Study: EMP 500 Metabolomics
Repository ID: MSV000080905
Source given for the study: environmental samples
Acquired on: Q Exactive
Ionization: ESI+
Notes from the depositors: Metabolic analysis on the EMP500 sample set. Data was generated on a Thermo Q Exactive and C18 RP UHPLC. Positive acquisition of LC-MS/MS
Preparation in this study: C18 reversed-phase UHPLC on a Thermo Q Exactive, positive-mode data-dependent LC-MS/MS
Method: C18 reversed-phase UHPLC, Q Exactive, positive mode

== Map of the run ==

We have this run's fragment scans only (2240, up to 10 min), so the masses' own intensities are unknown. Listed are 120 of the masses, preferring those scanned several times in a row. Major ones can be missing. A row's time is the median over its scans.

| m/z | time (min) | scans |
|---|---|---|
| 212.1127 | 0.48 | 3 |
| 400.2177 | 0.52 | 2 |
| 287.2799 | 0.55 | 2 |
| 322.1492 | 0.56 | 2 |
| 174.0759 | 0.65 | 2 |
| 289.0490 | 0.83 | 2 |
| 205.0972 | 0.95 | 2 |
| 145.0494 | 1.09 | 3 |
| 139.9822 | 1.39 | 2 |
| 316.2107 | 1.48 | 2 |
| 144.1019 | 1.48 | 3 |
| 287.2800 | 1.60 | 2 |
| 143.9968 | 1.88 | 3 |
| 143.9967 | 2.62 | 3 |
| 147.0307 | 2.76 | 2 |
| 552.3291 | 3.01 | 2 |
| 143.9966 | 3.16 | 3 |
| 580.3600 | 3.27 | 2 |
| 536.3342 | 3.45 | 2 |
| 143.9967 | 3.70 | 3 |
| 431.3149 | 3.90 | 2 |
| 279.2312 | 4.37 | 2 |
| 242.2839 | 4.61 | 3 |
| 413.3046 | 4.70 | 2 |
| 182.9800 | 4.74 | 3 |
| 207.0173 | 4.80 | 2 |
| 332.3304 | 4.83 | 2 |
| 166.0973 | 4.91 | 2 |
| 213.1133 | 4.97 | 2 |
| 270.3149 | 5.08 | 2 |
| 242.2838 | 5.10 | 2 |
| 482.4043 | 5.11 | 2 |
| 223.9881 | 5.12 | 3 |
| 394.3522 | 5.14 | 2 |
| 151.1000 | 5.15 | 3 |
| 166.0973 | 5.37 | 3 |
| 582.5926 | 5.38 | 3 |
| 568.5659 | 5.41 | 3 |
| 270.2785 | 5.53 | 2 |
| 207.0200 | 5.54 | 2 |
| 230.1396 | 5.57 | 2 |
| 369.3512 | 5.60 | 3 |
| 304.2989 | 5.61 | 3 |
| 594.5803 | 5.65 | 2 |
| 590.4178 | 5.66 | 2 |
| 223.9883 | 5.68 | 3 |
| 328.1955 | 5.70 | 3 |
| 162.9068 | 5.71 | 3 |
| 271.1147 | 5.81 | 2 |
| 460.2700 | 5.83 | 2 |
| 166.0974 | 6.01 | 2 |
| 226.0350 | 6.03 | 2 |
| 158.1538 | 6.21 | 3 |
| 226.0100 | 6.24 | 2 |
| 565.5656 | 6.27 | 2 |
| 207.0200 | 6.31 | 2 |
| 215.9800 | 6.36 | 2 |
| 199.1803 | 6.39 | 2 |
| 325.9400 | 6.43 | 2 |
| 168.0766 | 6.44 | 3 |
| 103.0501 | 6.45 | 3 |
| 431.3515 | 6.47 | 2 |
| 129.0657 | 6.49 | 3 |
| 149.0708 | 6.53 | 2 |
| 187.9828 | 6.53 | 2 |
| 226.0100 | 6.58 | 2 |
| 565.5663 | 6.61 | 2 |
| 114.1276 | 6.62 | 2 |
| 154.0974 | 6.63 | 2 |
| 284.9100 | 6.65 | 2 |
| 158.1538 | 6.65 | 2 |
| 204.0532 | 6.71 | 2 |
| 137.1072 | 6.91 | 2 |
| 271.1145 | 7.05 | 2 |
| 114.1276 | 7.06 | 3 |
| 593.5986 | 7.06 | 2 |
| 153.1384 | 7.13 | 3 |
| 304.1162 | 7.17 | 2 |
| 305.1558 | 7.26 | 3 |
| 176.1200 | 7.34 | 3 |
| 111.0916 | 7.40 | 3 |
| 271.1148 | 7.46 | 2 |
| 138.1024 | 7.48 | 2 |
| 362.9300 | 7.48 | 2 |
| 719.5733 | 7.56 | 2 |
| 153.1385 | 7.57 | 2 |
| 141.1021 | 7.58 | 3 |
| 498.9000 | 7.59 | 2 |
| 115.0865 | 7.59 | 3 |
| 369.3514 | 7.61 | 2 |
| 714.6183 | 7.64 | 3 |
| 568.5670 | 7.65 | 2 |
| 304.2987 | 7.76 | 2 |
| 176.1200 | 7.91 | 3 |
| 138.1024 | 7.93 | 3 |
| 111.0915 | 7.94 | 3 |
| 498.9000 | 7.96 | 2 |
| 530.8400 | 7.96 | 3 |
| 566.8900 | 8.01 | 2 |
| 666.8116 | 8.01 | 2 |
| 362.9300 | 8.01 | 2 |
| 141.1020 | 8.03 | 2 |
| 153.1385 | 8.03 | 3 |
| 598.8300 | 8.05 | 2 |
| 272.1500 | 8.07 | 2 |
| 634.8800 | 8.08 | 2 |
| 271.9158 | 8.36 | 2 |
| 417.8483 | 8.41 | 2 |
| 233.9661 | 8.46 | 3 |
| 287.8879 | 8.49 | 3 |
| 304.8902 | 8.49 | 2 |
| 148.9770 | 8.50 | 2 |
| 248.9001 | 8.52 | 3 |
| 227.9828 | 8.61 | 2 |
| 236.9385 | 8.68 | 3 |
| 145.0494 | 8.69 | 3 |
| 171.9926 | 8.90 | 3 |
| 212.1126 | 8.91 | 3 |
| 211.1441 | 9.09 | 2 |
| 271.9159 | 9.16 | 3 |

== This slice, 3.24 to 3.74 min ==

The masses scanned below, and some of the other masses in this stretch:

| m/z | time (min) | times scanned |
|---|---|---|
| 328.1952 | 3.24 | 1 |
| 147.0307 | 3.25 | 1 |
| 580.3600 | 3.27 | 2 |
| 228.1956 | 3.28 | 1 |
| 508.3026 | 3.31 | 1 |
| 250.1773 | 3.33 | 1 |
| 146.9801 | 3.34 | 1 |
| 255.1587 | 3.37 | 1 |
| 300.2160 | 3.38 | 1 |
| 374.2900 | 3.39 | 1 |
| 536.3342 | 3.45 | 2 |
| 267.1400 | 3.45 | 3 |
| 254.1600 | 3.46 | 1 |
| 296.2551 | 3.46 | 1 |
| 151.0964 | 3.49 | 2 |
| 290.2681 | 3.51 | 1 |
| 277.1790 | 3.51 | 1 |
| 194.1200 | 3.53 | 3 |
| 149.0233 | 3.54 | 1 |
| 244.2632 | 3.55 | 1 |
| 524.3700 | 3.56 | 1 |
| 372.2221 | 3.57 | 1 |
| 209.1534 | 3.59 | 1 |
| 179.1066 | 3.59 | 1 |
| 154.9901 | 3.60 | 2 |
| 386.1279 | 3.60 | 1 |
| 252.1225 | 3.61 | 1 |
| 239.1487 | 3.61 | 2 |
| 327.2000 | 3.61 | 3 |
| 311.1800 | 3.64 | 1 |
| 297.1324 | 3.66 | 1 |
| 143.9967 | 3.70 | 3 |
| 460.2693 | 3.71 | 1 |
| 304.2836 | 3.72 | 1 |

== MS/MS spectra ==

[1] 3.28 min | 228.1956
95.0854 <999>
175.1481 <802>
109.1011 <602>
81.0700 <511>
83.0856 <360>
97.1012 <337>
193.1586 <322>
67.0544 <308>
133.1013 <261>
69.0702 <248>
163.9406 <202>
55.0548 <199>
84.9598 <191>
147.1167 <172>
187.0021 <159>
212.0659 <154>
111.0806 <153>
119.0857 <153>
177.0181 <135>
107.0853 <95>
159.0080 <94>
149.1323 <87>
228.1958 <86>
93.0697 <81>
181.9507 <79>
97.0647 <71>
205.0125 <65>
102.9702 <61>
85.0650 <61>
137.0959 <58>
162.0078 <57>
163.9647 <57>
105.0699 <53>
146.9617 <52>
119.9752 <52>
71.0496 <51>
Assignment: Composition C13H26NO2+; not identified further. (p = 1.00)

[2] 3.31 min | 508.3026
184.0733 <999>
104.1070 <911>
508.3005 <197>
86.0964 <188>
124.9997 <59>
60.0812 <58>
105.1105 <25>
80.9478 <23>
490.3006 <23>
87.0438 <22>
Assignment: Composition C24H47NO8P+; not identified further. (p = 0.94) Class: Glycerophospholipids.

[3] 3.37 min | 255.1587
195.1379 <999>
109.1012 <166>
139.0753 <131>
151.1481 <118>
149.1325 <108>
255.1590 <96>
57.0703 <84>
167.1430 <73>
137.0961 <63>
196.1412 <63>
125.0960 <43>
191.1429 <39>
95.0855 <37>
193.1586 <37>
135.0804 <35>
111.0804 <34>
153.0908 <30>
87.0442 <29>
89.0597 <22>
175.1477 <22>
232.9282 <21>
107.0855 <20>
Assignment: Composition C14H23O4+; not identified further. (p = 0.99)

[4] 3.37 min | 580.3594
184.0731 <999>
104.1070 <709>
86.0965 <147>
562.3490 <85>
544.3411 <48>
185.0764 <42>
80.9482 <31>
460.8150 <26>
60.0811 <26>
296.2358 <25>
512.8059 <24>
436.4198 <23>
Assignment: Likely formula C28H54NO9P ([M+H]+, ion C28H55NO9P+). (p = 0.87) Class: Glycerophospholipids.

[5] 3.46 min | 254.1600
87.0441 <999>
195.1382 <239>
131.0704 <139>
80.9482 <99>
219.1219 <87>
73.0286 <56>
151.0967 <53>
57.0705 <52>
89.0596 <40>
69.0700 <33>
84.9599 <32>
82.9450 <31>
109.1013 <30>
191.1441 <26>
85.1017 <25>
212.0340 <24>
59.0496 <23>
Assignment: Likely formula C10H20O6 ([M+NH4]+, ion C10H24NO6+). (p = 0.95).
Possible structures for C10H20O6 [M+NH4]+ (probability):
7% O=CCOCCOCCOCCOCCO
3% 2-[2-[2-(2-hydroxyethoxy)ethoxy]ethoxy]ethyl acetate, CC(=O)OCCOCCOCCOCCO (in silico)
90% something else

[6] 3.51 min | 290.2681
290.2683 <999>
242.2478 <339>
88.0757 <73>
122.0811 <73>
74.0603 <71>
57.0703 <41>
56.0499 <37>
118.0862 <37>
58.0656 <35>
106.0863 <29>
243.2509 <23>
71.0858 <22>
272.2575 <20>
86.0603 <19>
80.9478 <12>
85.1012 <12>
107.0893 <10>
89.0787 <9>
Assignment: Composition C16H36NO3+; not identified further. (p = 0.99) Class: Organonitrogen compounds.

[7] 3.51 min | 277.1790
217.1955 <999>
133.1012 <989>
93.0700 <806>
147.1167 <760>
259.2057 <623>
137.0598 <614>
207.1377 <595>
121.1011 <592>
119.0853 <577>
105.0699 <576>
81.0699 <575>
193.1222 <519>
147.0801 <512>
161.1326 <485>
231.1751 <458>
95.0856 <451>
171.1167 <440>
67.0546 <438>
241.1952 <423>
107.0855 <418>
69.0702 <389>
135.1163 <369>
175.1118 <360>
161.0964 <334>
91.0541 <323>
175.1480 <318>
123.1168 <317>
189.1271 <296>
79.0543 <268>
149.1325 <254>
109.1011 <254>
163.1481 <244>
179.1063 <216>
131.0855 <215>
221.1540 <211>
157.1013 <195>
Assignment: Composition C17H25O3+; not identified further. (p = 1.00)

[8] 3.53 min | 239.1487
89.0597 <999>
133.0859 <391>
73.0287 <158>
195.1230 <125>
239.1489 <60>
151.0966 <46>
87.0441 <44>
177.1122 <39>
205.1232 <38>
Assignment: Likely pentaethylene glycol, OCCOCCOCCOCCOCCO (C10H22O6, [M+H]+). (p = 0.88). Class: Organooxygen compounds.
Possible structures for C10H22O6 [M+H]+ (probability):
88% pentaethylene glycol, OCCOCCOCCOCCOCCO
12% something else

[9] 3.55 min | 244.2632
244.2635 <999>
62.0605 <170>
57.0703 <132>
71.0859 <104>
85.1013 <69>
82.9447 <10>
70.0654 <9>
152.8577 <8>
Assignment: Composition C15H34NO+; not identified further. (p = 1.00)

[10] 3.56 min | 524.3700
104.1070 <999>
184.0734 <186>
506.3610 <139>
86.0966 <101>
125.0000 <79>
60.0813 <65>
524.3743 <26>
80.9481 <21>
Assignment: Composition C26H55NO7P+; not identified further. (p = 1.00) Class: Glycerophospholipids.

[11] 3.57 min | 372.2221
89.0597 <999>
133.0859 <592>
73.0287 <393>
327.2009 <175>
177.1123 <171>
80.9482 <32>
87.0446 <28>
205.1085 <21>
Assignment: Likely formula C15H30O9 ([M+NH4]+, ion C15H34NO9+). (p = 0.99). Class: Carboxylic acids and derivatives.
Possible structures for C15H30O9 [M+NH4]+ (probability):
22% O=COCCOCCOCCOCCOCCOCCOCCO (in silico)
5% O=C(O)CCOCCOCCOCCOCCOCCOCCO
73% something else

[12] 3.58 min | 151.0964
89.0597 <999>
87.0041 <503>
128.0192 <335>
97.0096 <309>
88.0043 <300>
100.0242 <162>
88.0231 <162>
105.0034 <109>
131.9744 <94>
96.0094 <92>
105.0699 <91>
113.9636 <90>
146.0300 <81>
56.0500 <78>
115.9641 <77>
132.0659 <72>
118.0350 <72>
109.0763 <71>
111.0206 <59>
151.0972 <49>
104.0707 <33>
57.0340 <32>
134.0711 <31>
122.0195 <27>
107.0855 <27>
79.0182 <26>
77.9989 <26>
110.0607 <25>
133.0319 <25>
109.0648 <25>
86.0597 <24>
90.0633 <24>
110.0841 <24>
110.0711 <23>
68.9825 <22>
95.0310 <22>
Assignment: Composition C6H15O4+; not identified further. This scan alone may not settle the call. Some main peaks are unassigned, so the spectrum may be mixed.

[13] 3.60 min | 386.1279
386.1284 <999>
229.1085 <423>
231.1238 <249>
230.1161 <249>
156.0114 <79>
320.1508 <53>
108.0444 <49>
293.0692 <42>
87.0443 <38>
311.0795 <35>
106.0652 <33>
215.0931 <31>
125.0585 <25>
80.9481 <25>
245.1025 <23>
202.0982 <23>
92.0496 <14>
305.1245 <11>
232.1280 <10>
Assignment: Level 3: related to the [M+H]+ ion of Sulfapyrazole, Cc1cc(NS(=O)(=O)c2ccc(N)cc2)n(-c2ccccc2)n1, with +C2H3NO (+57.0215 Da). That gives C18H19N5O3S ([M+H]+). Treat the relationship as a lead only.

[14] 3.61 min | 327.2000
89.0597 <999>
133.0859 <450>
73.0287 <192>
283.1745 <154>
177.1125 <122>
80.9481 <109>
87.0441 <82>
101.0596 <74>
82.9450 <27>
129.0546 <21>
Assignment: Likely heptaethylene glycol, OCCOCCOCCOCCOCCOCCOCCO (C14H30O8, [M+H]+). (p = 0.73). Class: Organooxygen compounds.
Possible structures for C14H30O8 [M+H]+ (probability):
73% heptaethylene glycol, OCCOCCOCCOCCOCCOCCOCCO
27% something else

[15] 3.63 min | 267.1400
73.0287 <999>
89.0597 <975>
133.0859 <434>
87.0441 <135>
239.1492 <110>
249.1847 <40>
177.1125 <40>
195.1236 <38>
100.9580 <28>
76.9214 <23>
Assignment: By mass alone: 89.0597 C4H9O2+, 87.0441 C4H7O2+, 73.0287 C3H5O2+. No formula scored well. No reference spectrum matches.

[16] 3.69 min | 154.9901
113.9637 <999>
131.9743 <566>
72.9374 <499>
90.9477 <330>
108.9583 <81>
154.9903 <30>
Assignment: Likely inorganic or metal-containing ion. (p = 0.80)

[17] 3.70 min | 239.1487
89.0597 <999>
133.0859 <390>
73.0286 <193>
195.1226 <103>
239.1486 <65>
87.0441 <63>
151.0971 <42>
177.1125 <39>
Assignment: Likely pentaethylene glycol, OCCOCCOCCOCCOCCO or a close isomer (C10H22O6, [M+H]+). (p = 0.82). Class: Organooxygen compounds.
Possible structures for C10H22O6 [M+H]+ (probability):
44% pentaethylene glycol, OCCOCCOCCOCCOCCO
56% something else

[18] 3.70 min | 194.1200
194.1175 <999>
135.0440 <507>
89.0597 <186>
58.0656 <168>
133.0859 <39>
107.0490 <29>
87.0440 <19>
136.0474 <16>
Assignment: Likely formula C11H15NO2 ([M+H]+, ion C11H16NO2+). (p = 0.84).
Possible structures for C11H15NO2 [M+H]+ (probability):
20% Butyl 4-aminobenzoate, CCCCOC(=O)c1ccc(N)cc1
4% pentyl pyridine-4-carboxylate, CCCCCOC(=O)c1ccncc1
76% something else

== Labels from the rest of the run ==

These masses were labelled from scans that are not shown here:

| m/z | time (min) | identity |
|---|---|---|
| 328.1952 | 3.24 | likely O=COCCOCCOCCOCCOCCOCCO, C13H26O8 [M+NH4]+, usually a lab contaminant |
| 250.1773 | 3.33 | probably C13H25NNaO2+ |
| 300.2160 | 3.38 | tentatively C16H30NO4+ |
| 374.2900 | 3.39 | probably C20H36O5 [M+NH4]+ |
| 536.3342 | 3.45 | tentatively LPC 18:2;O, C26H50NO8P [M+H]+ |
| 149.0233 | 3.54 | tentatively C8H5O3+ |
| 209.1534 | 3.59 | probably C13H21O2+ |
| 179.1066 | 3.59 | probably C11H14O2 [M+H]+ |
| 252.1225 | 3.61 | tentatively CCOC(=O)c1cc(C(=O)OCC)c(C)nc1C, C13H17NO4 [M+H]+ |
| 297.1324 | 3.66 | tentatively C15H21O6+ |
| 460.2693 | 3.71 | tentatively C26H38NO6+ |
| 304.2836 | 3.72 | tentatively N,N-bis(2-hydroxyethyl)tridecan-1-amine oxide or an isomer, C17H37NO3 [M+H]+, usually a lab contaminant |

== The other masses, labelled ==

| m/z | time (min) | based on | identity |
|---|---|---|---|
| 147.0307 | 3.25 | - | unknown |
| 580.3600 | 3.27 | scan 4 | probably C28H54NO9P [M+H]+ |
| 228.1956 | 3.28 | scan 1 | C13H26NO2+ |
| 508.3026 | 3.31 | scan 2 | C24H47NO8P+ |
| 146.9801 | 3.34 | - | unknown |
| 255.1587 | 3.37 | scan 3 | C14H23O4+ |
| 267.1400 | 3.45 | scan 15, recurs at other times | unknown (perhaps background, or a peak's tail) |
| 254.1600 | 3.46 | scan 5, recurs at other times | probably C10H20O6 [M+NH4]+ (perhaps background, or a peak's tail) |
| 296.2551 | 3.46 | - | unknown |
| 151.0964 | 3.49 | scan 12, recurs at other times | probably C6H15O4+ (the spectrum may be mixed) (perhaps background, or a peak's tail) |
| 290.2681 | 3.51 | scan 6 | C16H36NO3+ |
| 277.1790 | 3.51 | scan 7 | C17H25O3+ |
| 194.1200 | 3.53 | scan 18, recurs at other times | probably C11H15NO2 [M+H]+ (perhaps background, or a peak's tail) |
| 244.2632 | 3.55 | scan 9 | C15H34NO+ |
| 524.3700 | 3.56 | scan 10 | C26H55NO7P+ |
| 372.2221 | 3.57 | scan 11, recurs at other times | probably C15H30O9 [M+NH4]+ (perhaps background, or a peak's tail) |
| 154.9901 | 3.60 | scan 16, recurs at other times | probably an inorganic or metal-containing ion (perhaps background, or a peak's tail) |
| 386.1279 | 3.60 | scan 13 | probably C18H19N5O3S [M+H]+ |
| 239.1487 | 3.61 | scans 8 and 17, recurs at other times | likely pentaethylene glycol, C10H22O6 [M+H]+, usually a lab contaminant (perhaps background, or a peak's tail) |
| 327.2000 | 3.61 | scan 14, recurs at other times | likely heptaethylene glycol, C14H30O8 [M+H]+, usually a lab contaminant (perhaps background, or a peak's tail) |
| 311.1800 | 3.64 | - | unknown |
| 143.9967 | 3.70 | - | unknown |